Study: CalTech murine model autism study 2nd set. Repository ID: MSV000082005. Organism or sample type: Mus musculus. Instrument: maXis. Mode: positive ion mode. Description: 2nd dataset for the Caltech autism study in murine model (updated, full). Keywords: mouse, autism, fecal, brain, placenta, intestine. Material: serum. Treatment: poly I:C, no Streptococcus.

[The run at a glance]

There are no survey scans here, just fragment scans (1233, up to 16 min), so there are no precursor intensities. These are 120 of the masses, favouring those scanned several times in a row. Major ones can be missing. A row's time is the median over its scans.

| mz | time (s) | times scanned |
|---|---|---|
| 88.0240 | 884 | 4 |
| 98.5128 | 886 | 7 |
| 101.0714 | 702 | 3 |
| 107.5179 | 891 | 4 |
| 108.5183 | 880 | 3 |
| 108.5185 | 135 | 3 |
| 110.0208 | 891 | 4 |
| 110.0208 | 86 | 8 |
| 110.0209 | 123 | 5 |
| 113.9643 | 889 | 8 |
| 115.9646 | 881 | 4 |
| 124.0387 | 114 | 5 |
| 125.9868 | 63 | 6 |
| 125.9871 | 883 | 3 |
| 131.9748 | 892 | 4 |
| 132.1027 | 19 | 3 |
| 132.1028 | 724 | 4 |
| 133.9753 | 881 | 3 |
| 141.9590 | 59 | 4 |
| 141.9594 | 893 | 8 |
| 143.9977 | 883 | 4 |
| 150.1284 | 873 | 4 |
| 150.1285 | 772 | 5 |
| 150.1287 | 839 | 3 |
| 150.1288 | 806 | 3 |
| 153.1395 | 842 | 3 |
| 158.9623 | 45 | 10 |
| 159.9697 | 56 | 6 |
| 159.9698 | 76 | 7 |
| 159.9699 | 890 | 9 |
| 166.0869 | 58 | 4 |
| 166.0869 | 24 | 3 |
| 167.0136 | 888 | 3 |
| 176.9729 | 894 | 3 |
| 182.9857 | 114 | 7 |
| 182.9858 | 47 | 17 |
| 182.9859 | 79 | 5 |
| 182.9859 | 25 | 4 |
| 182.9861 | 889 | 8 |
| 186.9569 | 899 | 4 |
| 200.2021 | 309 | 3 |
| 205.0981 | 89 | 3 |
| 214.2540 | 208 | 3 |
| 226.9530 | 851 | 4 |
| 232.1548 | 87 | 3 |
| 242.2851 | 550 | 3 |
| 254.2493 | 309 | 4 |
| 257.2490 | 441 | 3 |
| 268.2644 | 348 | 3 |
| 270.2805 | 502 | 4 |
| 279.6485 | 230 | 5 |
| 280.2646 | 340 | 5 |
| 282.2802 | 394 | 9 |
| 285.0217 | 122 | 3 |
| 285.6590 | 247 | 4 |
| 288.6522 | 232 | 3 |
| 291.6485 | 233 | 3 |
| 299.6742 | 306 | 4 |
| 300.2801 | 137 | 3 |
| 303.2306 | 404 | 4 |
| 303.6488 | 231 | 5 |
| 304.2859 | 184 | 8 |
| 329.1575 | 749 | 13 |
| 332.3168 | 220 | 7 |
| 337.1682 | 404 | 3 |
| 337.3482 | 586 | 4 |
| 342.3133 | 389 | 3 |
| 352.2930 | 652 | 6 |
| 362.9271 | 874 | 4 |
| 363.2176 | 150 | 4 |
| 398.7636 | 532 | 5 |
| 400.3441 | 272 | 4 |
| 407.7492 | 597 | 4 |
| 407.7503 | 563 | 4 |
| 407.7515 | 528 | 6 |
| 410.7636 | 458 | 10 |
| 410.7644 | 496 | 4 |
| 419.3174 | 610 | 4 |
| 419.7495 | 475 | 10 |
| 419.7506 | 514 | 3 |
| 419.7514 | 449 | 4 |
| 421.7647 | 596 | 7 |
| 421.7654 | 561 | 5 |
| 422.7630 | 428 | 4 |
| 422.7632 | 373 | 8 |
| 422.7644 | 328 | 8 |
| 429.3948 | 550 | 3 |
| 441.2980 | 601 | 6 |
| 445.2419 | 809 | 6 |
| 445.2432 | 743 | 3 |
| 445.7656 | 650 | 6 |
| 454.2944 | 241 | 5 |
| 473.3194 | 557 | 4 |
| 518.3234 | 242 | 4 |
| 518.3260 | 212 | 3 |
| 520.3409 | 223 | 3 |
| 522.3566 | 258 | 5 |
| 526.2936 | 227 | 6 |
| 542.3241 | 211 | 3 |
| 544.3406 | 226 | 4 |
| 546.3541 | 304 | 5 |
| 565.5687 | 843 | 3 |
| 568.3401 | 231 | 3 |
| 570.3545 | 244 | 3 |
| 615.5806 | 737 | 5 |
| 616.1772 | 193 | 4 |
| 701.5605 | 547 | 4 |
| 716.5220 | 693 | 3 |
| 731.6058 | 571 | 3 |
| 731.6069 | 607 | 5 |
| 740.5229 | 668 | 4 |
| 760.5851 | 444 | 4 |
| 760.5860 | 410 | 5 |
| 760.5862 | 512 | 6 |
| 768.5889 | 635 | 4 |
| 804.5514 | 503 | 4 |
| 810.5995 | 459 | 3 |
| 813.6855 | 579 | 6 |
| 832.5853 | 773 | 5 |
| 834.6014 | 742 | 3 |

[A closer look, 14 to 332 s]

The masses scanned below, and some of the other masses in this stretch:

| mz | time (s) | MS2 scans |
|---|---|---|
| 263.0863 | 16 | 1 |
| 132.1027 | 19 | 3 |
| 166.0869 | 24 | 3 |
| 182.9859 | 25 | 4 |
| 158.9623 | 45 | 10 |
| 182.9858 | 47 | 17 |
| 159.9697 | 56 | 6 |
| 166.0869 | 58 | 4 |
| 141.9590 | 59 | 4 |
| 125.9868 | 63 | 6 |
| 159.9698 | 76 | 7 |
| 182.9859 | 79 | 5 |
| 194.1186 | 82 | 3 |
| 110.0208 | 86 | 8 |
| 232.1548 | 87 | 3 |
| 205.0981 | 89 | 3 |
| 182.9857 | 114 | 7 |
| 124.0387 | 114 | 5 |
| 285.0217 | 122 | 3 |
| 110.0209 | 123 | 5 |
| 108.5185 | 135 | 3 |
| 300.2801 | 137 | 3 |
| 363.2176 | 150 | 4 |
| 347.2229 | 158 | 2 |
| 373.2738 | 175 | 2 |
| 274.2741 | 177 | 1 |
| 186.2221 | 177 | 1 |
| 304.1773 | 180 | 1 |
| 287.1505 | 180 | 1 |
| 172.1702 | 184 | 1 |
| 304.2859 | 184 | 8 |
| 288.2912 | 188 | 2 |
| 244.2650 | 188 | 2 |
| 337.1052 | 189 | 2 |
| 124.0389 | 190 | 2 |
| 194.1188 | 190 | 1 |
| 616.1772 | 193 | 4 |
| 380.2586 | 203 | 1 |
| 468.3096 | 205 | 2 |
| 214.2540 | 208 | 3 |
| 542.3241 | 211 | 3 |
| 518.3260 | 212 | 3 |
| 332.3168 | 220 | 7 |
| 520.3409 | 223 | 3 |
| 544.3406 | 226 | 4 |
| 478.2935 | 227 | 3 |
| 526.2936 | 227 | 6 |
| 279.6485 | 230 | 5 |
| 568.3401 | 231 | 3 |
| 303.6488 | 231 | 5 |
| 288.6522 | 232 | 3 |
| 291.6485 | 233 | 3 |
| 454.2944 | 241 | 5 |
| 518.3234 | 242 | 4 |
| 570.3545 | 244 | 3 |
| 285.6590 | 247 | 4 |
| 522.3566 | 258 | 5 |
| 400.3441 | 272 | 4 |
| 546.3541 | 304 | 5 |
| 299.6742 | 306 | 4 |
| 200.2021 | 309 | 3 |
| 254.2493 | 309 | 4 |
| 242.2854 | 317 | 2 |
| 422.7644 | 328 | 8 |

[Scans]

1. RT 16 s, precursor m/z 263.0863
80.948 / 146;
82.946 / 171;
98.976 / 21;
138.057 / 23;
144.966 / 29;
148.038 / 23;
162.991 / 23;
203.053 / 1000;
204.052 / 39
Candidate ion formulas, none certain: C13H15N2O2S+ 0.09. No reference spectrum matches.

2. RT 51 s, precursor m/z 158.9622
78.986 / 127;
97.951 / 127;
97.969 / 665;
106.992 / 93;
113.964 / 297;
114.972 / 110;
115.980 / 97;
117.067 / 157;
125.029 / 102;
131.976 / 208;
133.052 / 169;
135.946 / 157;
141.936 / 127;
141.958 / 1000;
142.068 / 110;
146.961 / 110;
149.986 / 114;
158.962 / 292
Reads as salt cluster ion.

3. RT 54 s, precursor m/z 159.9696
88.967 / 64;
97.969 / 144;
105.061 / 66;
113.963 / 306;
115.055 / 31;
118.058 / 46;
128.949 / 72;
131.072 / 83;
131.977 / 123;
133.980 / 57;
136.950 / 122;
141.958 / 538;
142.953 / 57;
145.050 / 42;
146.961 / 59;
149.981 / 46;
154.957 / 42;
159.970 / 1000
Reads as inorganic or metal-containing ion.

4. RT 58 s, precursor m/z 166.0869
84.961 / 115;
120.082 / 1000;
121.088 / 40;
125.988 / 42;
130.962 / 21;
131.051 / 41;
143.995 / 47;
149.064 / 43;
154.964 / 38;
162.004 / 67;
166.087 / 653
Likely Phenylalanine, NC(Cc1ccccc1)C(=O)O (C9H11NO2, [M+H]+). This scan alone may not settle the call.
Chance of each structure for C9H11NO2 [M+H]+:
Phenylalanine, NC(Cc1ccccc1)C(=O)O, p=86%
something else, p=14%
Fragment ions:
166.087 = C9H12NO2+ precursor
120.082 = C8H10N+ phenylalanine immonium

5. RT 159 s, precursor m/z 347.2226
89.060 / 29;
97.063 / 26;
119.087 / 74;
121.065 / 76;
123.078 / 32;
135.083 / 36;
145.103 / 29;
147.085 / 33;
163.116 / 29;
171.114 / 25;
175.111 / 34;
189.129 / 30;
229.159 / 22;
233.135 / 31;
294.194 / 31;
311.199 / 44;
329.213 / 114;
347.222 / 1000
Composition C21H31O4+; not identified further.

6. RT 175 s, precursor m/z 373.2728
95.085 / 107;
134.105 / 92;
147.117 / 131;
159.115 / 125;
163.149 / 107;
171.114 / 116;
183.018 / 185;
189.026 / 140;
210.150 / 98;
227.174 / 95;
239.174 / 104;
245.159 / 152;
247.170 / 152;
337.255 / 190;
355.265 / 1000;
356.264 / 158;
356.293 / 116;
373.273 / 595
Best ion formula, uncertain: C24H37O3+.
Fragment ions:
373.273 = C24H37O3+ precursor
355.265 = C24H35O2+ (loss of H2O)
337.255 = C24H33O+ (loss of 2 H2O)
247.170 = C16H23O2+
163.149 = C12H19+
147.117 = C11H15+
95.085 = C7H11+

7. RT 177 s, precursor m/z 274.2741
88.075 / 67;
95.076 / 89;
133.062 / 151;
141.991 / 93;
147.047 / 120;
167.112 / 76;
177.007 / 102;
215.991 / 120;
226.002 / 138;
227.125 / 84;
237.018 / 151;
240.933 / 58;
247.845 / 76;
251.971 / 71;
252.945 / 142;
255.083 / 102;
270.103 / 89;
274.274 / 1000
Best ion formula, uncertain: C16H36NO2+.

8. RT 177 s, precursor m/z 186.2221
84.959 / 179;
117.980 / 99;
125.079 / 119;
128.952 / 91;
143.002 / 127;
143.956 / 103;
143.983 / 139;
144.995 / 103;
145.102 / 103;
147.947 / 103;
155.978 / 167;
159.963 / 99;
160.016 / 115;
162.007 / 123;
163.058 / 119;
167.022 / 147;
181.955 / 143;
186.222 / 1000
Best ion formula, uncertain: C12H28N+. Much of the strong signal is not assigned to this ion.

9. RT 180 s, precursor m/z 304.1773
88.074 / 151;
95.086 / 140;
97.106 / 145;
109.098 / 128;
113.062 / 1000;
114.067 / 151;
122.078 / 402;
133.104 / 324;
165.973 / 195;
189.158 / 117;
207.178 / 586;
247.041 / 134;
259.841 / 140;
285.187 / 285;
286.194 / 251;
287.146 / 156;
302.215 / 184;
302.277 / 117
Composition C14H26NO6+; not identified further. This scan alone may not settle the call. Much of the strong signal is not assigned to this ion.

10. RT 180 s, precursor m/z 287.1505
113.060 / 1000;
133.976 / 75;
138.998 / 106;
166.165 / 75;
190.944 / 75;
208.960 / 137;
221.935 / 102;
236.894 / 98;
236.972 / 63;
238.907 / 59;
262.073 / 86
Tentatively C=C(C)C(=O)OCCOCCOCCOC(=O)C(=C)C (C14H22O6, [M+H]+). This scan alone may not settle the call.
Chance of each structure for C14H22O6 [M+H]+:
C=C(C)C(=O)OCCOCCOCCOC(=O)C(=C)C, p=68%
something else, p=32%
Fragment ions:
113.060 = C6H9O2+

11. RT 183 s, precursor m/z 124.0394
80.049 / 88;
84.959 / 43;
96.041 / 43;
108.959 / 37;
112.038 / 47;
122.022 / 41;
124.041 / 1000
Tentatively nicotinic acid, O=C(O)c1cccnc1 (C6H5NO2, [M+H]+).

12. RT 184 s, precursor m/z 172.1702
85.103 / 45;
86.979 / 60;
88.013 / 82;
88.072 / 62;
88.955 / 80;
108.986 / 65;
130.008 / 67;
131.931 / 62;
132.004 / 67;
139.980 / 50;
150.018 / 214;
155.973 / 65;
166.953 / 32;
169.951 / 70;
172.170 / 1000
Best ion formula, uncertain: C10H22NO+.

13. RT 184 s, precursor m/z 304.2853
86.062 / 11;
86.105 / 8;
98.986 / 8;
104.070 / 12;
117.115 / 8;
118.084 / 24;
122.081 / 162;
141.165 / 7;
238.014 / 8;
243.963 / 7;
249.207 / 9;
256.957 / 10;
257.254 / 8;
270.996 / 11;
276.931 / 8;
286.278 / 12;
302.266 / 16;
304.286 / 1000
Best ion formula, uncertain: C17H38NO3+.
Fragment ions:
304.286 = C17H38NO3+ precursor
141.165 = C10H21+
122.081 = C4H12NO3+
104.070 = C4H10NO2+

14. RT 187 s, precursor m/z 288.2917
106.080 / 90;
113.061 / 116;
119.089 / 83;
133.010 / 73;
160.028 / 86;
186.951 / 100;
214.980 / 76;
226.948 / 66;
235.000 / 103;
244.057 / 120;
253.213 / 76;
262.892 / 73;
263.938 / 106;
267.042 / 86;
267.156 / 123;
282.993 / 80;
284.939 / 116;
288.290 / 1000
Best ion formula, uncertain: C17H38NO2+. This scan alone may not settle the call.

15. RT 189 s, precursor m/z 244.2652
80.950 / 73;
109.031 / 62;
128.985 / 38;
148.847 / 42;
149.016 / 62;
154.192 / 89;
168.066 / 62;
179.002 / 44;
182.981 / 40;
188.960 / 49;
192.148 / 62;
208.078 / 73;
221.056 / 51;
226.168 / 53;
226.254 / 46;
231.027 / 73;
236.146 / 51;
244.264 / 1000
Best ion formula, uncertain: C15H34NO+. This scan alone may not settle the call.

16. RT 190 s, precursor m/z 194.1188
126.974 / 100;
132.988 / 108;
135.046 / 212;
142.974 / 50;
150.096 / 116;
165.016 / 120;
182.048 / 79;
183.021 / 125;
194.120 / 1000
Best ion formula, uncertain: C11H16NO2+. This scan alone may not settle the call.

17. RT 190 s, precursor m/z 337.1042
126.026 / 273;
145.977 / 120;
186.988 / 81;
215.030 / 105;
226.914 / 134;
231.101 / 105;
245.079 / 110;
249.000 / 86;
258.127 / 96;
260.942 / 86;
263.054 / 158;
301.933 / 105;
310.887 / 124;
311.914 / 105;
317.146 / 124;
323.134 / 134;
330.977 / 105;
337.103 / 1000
Composition C18H18NaO5+; not identified further. Another ion of the same compound would help confirm this.

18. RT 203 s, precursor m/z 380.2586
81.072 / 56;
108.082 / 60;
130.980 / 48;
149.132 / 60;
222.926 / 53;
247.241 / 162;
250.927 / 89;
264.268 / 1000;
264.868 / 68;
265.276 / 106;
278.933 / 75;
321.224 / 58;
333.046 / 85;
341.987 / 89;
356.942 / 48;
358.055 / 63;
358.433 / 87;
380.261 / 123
Composition C18H39NO5P+; not identified further.

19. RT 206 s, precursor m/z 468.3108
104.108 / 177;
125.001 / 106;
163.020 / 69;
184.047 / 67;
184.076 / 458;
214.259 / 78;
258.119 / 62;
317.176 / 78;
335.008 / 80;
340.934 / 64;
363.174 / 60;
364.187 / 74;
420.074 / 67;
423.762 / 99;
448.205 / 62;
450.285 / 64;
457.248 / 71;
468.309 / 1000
Best ion formula, uncertain: C22H47NO7P+.

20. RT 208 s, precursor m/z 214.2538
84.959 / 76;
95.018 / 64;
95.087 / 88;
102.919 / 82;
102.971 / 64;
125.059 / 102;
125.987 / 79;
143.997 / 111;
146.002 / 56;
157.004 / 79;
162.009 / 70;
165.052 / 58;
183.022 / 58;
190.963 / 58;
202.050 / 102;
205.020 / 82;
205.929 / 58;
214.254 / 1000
Composition C14H32N+; not identified further. This scan alone may not settle the call.

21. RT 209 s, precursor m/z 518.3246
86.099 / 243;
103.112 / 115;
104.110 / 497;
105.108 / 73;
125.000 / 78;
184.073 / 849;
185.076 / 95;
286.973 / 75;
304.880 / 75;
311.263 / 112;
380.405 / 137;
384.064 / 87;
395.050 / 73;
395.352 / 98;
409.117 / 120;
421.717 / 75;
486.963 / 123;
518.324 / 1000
Tentatively the lipid LPC 18:3 (C26H48NO7P, [M+H]+).

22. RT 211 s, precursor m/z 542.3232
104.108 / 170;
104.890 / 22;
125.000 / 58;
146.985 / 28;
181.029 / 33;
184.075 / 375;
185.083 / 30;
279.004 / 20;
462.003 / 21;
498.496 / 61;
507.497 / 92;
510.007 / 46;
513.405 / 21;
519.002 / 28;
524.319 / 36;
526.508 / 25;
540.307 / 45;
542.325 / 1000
C28H49NO7P+; most likely C28H48NO7P as [M+H]+. No structure assigned.
Fragment ions:
542.325 = C28H49NO7P+ precursor
184.075 = C12H10NO+
146.985 = C4H4O4P+
125.000 = C2H6O4P+
104.108 = C5H14NO+

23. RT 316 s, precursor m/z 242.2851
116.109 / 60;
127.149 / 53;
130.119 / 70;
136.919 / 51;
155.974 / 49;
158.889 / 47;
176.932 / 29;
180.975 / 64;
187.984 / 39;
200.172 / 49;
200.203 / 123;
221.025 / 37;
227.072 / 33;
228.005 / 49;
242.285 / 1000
Best ion formula, uncertain: C16H36N+.

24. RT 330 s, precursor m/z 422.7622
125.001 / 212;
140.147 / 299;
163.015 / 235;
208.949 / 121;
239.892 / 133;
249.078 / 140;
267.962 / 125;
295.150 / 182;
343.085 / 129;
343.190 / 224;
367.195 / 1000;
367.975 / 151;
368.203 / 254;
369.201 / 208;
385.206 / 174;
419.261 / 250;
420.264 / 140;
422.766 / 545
Formula: undetermined. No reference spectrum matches.

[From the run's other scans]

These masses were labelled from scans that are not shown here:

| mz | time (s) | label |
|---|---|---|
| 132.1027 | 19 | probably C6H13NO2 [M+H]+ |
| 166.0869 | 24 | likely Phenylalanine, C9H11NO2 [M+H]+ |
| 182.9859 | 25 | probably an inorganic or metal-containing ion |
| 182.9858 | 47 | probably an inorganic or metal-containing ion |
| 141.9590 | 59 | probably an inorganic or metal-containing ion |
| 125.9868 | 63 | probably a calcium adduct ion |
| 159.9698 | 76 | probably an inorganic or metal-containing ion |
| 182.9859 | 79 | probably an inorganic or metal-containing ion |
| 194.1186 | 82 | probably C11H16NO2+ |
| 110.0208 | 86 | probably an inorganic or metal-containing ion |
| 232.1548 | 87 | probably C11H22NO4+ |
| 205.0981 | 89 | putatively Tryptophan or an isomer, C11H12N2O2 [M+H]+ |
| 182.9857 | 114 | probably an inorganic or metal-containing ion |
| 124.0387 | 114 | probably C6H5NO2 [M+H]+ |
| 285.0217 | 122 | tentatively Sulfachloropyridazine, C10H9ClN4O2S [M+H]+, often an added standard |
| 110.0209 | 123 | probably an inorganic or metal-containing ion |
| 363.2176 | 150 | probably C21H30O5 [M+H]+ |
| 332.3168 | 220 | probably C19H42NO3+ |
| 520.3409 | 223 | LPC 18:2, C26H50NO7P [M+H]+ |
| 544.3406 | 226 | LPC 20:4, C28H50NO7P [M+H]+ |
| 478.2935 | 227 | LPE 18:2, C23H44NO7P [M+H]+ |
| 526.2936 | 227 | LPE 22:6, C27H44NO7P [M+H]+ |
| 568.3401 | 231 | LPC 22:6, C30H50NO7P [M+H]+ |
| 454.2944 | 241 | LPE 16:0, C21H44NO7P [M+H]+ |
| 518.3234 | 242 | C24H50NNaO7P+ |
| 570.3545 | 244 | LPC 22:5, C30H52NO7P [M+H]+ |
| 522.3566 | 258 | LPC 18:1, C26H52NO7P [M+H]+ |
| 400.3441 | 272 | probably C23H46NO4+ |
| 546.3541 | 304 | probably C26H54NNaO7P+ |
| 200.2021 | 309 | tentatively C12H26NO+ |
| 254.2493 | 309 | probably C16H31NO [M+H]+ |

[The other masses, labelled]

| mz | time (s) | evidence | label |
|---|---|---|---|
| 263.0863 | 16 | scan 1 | unknown |
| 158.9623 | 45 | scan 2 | probably a salt cluster ion |
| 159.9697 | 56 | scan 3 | probably an inorganic or metal-containing ion |
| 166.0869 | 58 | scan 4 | likely Phenylalanine, C9H11NO2 [M+H]+ |
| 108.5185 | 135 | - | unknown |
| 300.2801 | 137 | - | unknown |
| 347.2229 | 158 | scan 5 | probably C21H31O4+ |
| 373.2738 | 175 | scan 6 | tentatively C24H37O3+ |
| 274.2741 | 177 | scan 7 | tentatively C16H36NO2+ |
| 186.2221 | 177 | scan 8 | tentatively C12H28N+ (the spectrum may be mixed) |
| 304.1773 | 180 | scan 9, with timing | probably [M+NH4]+ of the molecule that gives 287.1505 (tentatively C=C(C)C(=O)OCCOCCOCCOC(=O)C(=C)C), usually a lab contaminant |
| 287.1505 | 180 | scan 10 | tentatively C=C(C)C(=O)OCCOCCOCCOC(=O)C(=C)C, C14H22O6 [M+H]+, usually a lab contaminant |
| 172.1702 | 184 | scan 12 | tentatively C10H22NO+ |
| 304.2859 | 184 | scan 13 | tentatively C17H38NO3+ |
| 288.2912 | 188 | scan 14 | tentatively C17H38NO2+ |
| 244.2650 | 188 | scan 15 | tentatively C15H34NO+ |
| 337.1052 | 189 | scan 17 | probably C18H18NaO5+ |
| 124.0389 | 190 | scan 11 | tentatively nicotinic acid, C6H5NO2 [M+H]+ |
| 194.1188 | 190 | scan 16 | tentatively C11H16NO2+ |
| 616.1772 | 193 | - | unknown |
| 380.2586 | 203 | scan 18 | probably C18H39NO5P+ |
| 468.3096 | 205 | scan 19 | tentatively C22H47NO7P+ |
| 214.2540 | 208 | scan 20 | probably C14H32N+ |
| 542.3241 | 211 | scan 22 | probably C28H48NO7P [M+H]+ |
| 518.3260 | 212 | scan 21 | tentatively LPC 18:3, C26H48NO7P [M+H]+ |
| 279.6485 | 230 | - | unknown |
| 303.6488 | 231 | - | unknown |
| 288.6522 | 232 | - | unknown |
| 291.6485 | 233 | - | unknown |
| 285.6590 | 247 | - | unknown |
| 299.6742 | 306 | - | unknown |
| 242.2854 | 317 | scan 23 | tentatively C16H36N+ |
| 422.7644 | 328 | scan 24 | unknown |

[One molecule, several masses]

- At 180 s, 2 masses probably come from one molecule, tentatively C=C(C)C(=O)OCCOCCOCCOC(=O)C(=C)C (C14H22O6), usually a lab contaminant: 287.1505 [M+H]+ and 304.1773 [M+NH4]+.